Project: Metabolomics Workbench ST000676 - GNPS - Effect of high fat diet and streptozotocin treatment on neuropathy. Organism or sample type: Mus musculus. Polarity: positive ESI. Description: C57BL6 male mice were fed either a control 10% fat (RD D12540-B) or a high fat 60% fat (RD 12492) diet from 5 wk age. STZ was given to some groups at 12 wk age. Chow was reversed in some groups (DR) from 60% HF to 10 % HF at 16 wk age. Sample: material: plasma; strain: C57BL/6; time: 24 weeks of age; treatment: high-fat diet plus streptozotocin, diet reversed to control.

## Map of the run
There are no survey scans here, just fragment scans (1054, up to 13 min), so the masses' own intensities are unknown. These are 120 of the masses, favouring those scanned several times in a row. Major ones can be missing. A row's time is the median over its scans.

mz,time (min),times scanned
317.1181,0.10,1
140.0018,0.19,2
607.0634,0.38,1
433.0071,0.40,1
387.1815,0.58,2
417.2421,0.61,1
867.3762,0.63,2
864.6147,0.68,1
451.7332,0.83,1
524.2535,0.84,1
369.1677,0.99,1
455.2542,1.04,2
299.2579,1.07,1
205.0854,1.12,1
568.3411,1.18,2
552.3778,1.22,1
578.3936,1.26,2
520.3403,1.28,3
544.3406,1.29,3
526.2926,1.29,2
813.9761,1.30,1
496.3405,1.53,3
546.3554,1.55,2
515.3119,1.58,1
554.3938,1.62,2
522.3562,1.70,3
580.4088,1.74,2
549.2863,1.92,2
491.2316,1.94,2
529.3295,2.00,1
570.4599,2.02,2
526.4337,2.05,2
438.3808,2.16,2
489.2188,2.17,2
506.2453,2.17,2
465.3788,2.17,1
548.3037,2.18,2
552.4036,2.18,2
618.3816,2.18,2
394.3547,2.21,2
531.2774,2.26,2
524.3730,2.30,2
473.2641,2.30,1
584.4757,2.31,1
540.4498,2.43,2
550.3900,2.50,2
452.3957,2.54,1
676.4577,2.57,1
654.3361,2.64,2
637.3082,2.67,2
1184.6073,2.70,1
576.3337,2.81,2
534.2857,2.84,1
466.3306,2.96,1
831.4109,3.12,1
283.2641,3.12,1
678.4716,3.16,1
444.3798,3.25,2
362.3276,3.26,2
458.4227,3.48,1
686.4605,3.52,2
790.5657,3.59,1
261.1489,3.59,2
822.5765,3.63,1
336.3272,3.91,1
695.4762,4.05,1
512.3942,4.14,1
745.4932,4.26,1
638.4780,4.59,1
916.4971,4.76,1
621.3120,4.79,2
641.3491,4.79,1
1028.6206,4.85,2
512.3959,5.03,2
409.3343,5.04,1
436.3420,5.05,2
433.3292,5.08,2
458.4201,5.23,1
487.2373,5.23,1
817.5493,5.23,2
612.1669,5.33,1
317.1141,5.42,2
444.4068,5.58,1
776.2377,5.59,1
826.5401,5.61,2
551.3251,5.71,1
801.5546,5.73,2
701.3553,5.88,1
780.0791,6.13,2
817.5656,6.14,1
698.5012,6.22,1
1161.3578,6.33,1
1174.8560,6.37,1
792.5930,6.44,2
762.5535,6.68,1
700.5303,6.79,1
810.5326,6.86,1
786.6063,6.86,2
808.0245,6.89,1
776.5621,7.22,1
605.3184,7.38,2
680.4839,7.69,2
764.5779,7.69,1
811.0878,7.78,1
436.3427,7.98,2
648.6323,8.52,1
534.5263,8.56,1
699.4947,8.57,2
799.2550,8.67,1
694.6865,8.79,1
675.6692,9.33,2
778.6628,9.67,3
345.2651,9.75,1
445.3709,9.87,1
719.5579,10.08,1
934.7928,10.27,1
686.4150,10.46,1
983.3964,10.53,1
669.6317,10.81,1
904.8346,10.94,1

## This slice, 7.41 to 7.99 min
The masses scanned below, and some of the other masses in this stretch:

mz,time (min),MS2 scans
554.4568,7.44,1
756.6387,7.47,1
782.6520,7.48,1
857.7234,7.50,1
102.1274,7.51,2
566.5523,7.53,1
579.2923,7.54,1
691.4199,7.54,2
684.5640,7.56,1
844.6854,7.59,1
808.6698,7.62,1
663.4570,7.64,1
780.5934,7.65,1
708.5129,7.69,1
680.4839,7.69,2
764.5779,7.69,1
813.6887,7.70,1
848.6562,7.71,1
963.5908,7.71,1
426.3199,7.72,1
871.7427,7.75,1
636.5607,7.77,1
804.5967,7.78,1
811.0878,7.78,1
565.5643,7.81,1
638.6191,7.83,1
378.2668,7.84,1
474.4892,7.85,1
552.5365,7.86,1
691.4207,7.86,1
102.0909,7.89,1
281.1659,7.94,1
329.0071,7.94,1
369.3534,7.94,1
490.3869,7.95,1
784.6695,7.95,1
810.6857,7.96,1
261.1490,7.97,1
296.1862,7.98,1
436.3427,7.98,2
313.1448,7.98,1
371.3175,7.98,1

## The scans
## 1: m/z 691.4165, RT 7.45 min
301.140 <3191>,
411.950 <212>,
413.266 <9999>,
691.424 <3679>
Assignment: Tentative composition C40H60NaO8+. This scan alone may not settle the call. Estimated probability 0.70.
Peak formulas, by exact mass: 301.140: C16H22NaO4+; 691.424: C40H60NaO8+ precursor

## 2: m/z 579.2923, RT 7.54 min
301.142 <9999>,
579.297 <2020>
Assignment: Tentative composition C32H44NaO8+. This scan alone may not settle the call. Estimated probability 0.78.

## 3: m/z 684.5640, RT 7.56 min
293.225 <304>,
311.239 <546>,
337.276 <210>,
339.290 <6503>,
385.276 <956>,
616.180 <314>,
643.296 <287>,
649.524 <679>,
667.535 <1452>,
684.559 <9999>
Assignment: C43H74NO5+; most likely C43H70O5 as [M+NH4]+. No structure assigned. Estimated probability 1.00.
Peak formulas, by exact mass: 293.225: C22H29+; 311.239: C22H31O+; 339.290: C21H39O3+; 385.276: C25H37O3+; 649.524: C43H69O4+ (H2O + NH3 lost); 667.535: C43H71O5+ (NH3 lost); 684.559: C43H74NO5+ precursor

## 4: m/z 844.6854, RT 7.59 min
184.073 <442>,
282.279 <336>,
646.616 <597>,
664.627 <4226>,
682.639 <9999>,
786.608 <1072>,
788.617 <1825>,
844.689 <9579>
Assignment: Tentative composition C48H94NO10+. This scan alone may not settle the call. Estimated probability 0.82.
Peak formulas, by exact mass: 646.616: C42H80NO3+; 664.627: C42H82NO4+; 682.639: C42H84NO5+; 786.608: C44H84NO10+ (C4H10 lost); 788.617: C44H86NO10+ (C4H8 lost); 844.689: C48H94NO10+ precursor

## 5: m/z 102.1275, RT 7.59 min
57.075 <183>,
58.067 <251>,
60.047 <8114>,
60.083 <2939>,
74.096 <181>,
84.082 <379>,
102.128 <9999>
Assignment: Tentative composition C6H16N+.

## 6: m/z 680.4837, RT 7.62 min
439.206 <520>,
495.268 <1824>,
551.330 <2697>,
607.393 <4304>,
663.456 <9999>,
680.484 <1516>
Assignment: Tentatively Tris(2,4-di-tert-butylphenyl)phosphate, CC(C)(C)c1ccc(OP(=O)(Oc2ccc(C(C)(C)C)cc2C(C)(C)C)Oc2ccc(C(C)(C)C)cc2C(C)(C)C)c(C(C)(C)C)c1 (C42H63O4P, [M+NH4]+). Estimated probability 0.61.
Peak formulas, by exact mass: 439.206: C26H32O4P+; 495.268: C30H40O4P+; 551.330: C34H48O4P+; 607.393: C38H56O4P+ (C4H11N lost); 663.456: C42H64O4P+ (NH3 lost); 680.484: C42H67NO4P+ precursor
Chance of each structure for C42H63O4P [M+NH4]+: Tris(2,4-di-tert-butylphenyl)phosphate, CC(C)(C)c1ccc(OP(=O)(Oc2ccc(C(C)(C)C)cc2C(C)(C)C)Oc2ccc(C(C)(C)C)cc2C(C)(C)C)c(C(C)(C)C)c1: 61%; tris(3,5-ditert-butylphenyl) phosphate, CC(C)(C)c1cc(OP(=O)(Oc2cc(C(C)(C)C)cc(C(C)(C)C)c2)Oc2cc(C(C)(C)C)cc(C(C)(C)C)c2)cc(C(C)(C)C)c1: 4%; none of these: 35%

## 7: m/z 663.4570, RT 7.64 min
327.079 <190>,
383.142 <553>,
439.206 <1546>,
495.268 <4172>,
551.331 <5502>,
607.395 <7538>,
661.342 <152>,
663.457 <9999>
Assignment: Appears at about the same time as scan 6, and together they fit one molecule, C42H63O4P, as [M+NH4]+ there and [M+H]+ here. C42H63O4P, seen as [M+H]+. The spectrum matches Tris(2,4-di-tert-butylphenyl)phosphate, CC(C)(C)c1ccc(OP(=O)(Oc2ccc(C(C)(C)C)cc2C(C)(C)C)Oc2ccc(C(C)(C)C)cc2C(C)(C)C)c(C(C)(C)C)c1 (MSI level 2).
Peak formulas, by exact mass: 383.142: C22H24O4P+; 439.206: C26H32O4P+; 495.268: C30H40O4P+; 551.331: C34H48O4P+; 607.395: C38H56O4P+ (C4H8 lost); 663.457: C42H64O4P+ precursor

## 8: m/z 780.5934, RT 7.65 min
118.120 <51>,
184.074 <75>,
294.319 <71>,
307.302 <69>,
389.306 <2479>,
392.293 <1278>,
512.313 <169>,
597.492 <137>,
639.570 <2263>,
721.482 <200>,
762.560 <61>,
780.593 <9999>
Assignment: Tentatively the lipid PE O-40:5 (C45H82NO7P, [M+H]+). Estimated probability 0.52.
Peak formulas, by exact mass: 389.306: C25H41O3+; 512.313: C27H47NO6P+; 597.492: C39H65O4+; 639.570: C43H75O3+; 780.593: C45H83NO7P+ precursor

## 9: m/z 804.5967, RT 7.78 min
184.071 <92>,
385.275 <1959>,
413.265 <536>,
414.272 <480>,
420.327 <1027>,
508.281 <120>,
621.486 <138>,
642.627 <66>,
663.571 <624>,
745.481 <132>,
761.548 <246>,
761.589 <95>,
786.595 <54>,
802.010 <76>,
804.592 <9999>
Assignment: Probably PE O-42:7, C47H82NO7P, as [M+H]+. Estimated probability 0.71.
Peak formulas, by exact mass: 184.071: C5H15NO4P+; 385.275: C25H37O3+; 508.281: C27H43NO6P+; 663.571: C45H75O3+; 761.548: C45H78O7P+ (C2H5N lost); 761.589: C46H82O6P+ (HNCO lost); 804.592: C47H83NO7P+ precursor

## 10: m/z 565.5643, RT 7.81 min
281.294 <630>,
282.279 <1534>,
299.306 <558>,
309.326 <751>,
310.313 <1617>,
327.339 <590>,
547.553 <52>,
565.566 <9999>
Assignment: Likely N-[2-(hexadecanoylamino)ethyl]octadecanamide, CCCCCCCCCCCCCCCCCC(=O)NCCNC(=O)CCCCCCCCCCCCCCC or a close isomer (C36H72N2O2, [M+H]+). Estimated probability 0.73.
Peak formulas, by exact mass: 281.294: C18H37N2+; 282.279: C18H36NO+; 299.306: C18H39N2O+; 309.326: C20H41N2+; 310.313: C20H40NO+; 327.339: C20H43N2O+; 565.566: C36H73N2O2+ precursor

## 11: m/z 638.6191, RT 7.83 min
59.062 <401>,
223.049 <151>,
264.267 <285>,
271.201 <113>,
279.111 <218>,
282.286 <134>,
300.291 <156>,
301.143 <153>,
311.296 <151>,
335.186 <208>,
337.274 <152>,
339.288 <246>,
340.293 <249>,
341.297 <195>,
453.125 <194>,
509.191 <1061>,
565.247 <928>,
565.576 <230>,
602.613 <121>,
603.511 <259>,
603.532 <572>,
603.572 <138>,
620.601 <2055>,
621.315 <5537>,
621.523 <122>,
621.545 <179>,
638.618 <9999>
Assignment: Neutral losses: H2O to 620.601. Small ions: 59.062 C2H7N2+. No formula scored well. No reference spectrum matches.

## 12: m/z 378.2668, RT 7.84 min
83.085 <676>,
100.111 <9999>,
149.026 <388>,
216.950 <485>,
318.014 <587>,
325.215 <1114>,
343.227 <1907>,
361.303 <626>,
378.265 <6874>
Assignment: C22H36NO4+; most likely C22H35NO4 as [M+H]+. No structure assigned. Estimated probability 0.82. Class: Benzene and substituted derivatives.
Peak formulas, by exact mass: 83.085: C6H11+; 100.111: C6H14N+; 325.215: C22H29O2+ (2 H2O + NH3 lost); 343.227: C22H31O3+ (H2O + NH3 lost); 378.265: C22H36NO4+ precursor

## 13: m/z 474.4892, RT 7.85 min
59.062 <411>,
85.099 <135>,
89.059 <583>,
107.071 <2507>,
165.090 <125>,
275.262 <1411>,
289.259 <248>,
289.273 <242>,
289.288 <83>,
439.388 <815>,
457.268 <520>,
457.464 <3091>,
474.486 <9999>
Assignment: Tentative composition C29H64NO3+. Estimated probability 0.65.
Peak formulas, by exact mass: 107.071: C4H11O3+; 289.273: C17H37O3+; 457.464: C29H61O3+ (NH3 lost); 474.486: C29H64NO3+ precursor

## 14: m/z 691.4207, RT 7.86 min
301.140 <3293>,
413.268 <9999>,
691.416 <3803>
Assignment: Tentative composition C40H60NaO8+. This scan alone may not settle the call. Estimated probability 0.88.

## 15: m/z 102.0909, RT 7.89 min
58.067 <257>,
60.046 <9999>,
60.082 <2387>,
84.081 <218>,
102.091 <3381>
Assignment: Tentative composition C5H12NO+.

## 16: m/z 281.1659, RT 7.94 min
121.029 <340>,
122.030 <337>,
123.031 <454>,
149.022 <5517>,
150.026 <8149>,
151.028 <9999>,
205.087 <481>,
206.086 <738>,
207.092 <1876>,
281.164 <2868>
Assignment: Tentative composition C16H23O4+. The selected precursor is its M+2 isotope peak.

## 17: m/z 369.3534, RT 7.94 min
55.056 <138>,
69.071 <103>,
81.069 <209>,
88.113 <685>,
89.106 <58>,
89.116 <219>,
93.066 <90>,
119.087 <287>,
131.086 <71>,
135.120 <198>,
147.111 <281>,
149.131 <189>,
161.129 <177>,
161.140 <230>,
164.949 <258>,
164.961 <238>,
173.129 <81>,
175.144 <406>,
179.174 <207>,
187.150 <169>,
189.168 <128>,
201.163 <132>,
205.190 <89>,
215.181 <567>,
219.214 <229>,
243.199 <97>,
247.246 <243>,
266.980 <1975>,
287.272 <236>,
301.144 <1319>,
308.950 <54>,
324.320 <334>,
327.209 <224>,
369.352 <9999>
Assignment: Tentative composition C27H45+. May be an in-source fragment.

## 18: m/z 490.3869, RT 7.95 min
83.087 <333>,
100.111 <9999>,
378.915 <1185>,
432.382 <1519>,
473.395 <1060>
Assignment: Tentative composition C30H52NO4+. Estimated probability 0.53.
Peak formulas, by exact mass: 100.111: C6H14N+; 432.382: C28H50NO2+ (C2H2O2 lost)

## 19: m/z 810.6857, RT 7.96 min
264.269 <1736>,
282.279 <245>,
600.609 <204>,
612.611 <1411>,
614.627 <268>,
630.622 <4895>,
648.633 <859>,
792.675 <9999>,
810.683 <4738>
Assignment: Tentatively the lipid HexCer 42:2;O2 (C48H91NO8, [M+H]+). Estimated probability 0.55.
Peak formulas, by exact mass: 264.269: C18H34N+; 612.611: C42H78NO+; 630.622: C42H80NO2+; 648.633: C42H82NO3+; 792.675: C48H90NO7+ (H2O lost); 810.683: C48H92NO8+ precursor

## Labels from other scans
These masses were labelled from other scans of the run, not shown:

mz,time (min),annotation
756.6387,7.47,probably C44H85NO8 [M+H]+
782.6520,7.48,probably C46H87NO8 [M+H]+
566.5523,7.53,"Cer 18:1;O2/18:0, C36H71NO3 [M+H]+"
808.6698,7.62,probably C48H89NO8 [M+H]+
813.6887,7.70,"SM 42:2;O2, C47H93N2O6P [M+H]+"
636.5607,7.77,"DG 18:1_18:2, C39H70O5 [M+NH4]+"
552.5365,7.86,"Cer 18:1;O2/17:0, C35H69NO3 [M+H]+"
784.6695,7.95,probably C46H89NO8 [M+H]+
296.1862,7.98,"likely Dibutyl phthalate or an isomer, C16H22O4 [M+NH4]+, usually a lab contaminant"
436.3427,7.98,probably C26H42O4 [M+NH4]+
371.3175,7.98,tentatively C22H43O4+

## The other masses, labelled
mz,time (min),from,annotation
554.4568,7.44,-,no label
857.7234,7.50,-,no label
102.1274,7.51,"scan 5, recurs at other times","tentatively C6H16N+ (perhaps background, or a peak's tail)"
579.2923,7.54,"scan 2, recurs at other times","tentatively C32H44NaO8+ (perhaps background, or a peak's tail)"
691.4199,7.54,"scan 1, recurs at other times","tentatively C40H60NaO8+ (perhaps background, or a peak's tail)"
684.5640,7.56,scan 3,probably C43H70O5 [M+NH4]+
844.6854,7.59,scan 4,tentatively C48H94NO10+
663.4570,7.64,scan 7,"putatively Tris(2,4-di-tert-butylphenyl)phosphate, C42H63O4P [M+H]+, usually a lab contaminant"
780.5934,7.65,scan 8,"tentatively PE O-40:5, C45H82NO7P [M+H]+"
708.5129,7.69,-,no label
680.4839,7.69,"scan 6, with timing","probably [M+NH4]+ of the molecule that gives 663.4570 (putatively Tris(2,4-di-tert-butylphenyl)phosphate), usually a lab contaminant"
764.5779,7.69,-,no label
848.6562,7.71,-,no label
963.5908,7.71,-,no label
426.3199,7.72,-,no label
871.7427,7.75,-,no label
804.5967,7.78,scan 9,"likely PE O-42:7, C47H82NO7P [M+H]+"
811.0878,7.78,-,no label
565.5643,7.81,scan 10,"likely N-[2-(hexadecanoylamino)ethyl]octadecanamide or an isomer, C36H72N2O2 [M+H]+, usually a lab contaminant"
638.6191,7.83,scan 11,no label
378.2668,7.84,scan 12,probably C22H35NO4 [M+H]+
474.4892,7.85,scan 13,tentatively C29H64NO3+
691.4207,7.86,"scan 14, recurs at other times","tentatively C40H60NaO8+ (perhaps background, or a peak's tail)"
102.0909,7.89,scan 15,tentatively C5H12NO+
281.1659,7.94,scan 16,perhaps an isotope peak of C16H23O4+
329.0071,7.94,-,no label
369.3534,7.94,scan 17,tentatively C27H45+
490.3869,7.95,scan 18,tentatively C30H52NO4+
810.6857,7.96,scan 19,"tentatively HexCer 42:2;O2, C48H91NO8 [M+H]+"
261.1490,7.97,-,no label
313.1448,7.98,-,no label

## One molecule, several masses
- At 7.64 min, 2 masses probably come from one molecule, putatively Tris(2,4-di-tert-butylphenyl)phosphate (C42H63O4P), usually a lab contaminant: 663.4570 [M+H]+ and 680.4839 [M+NH4]+.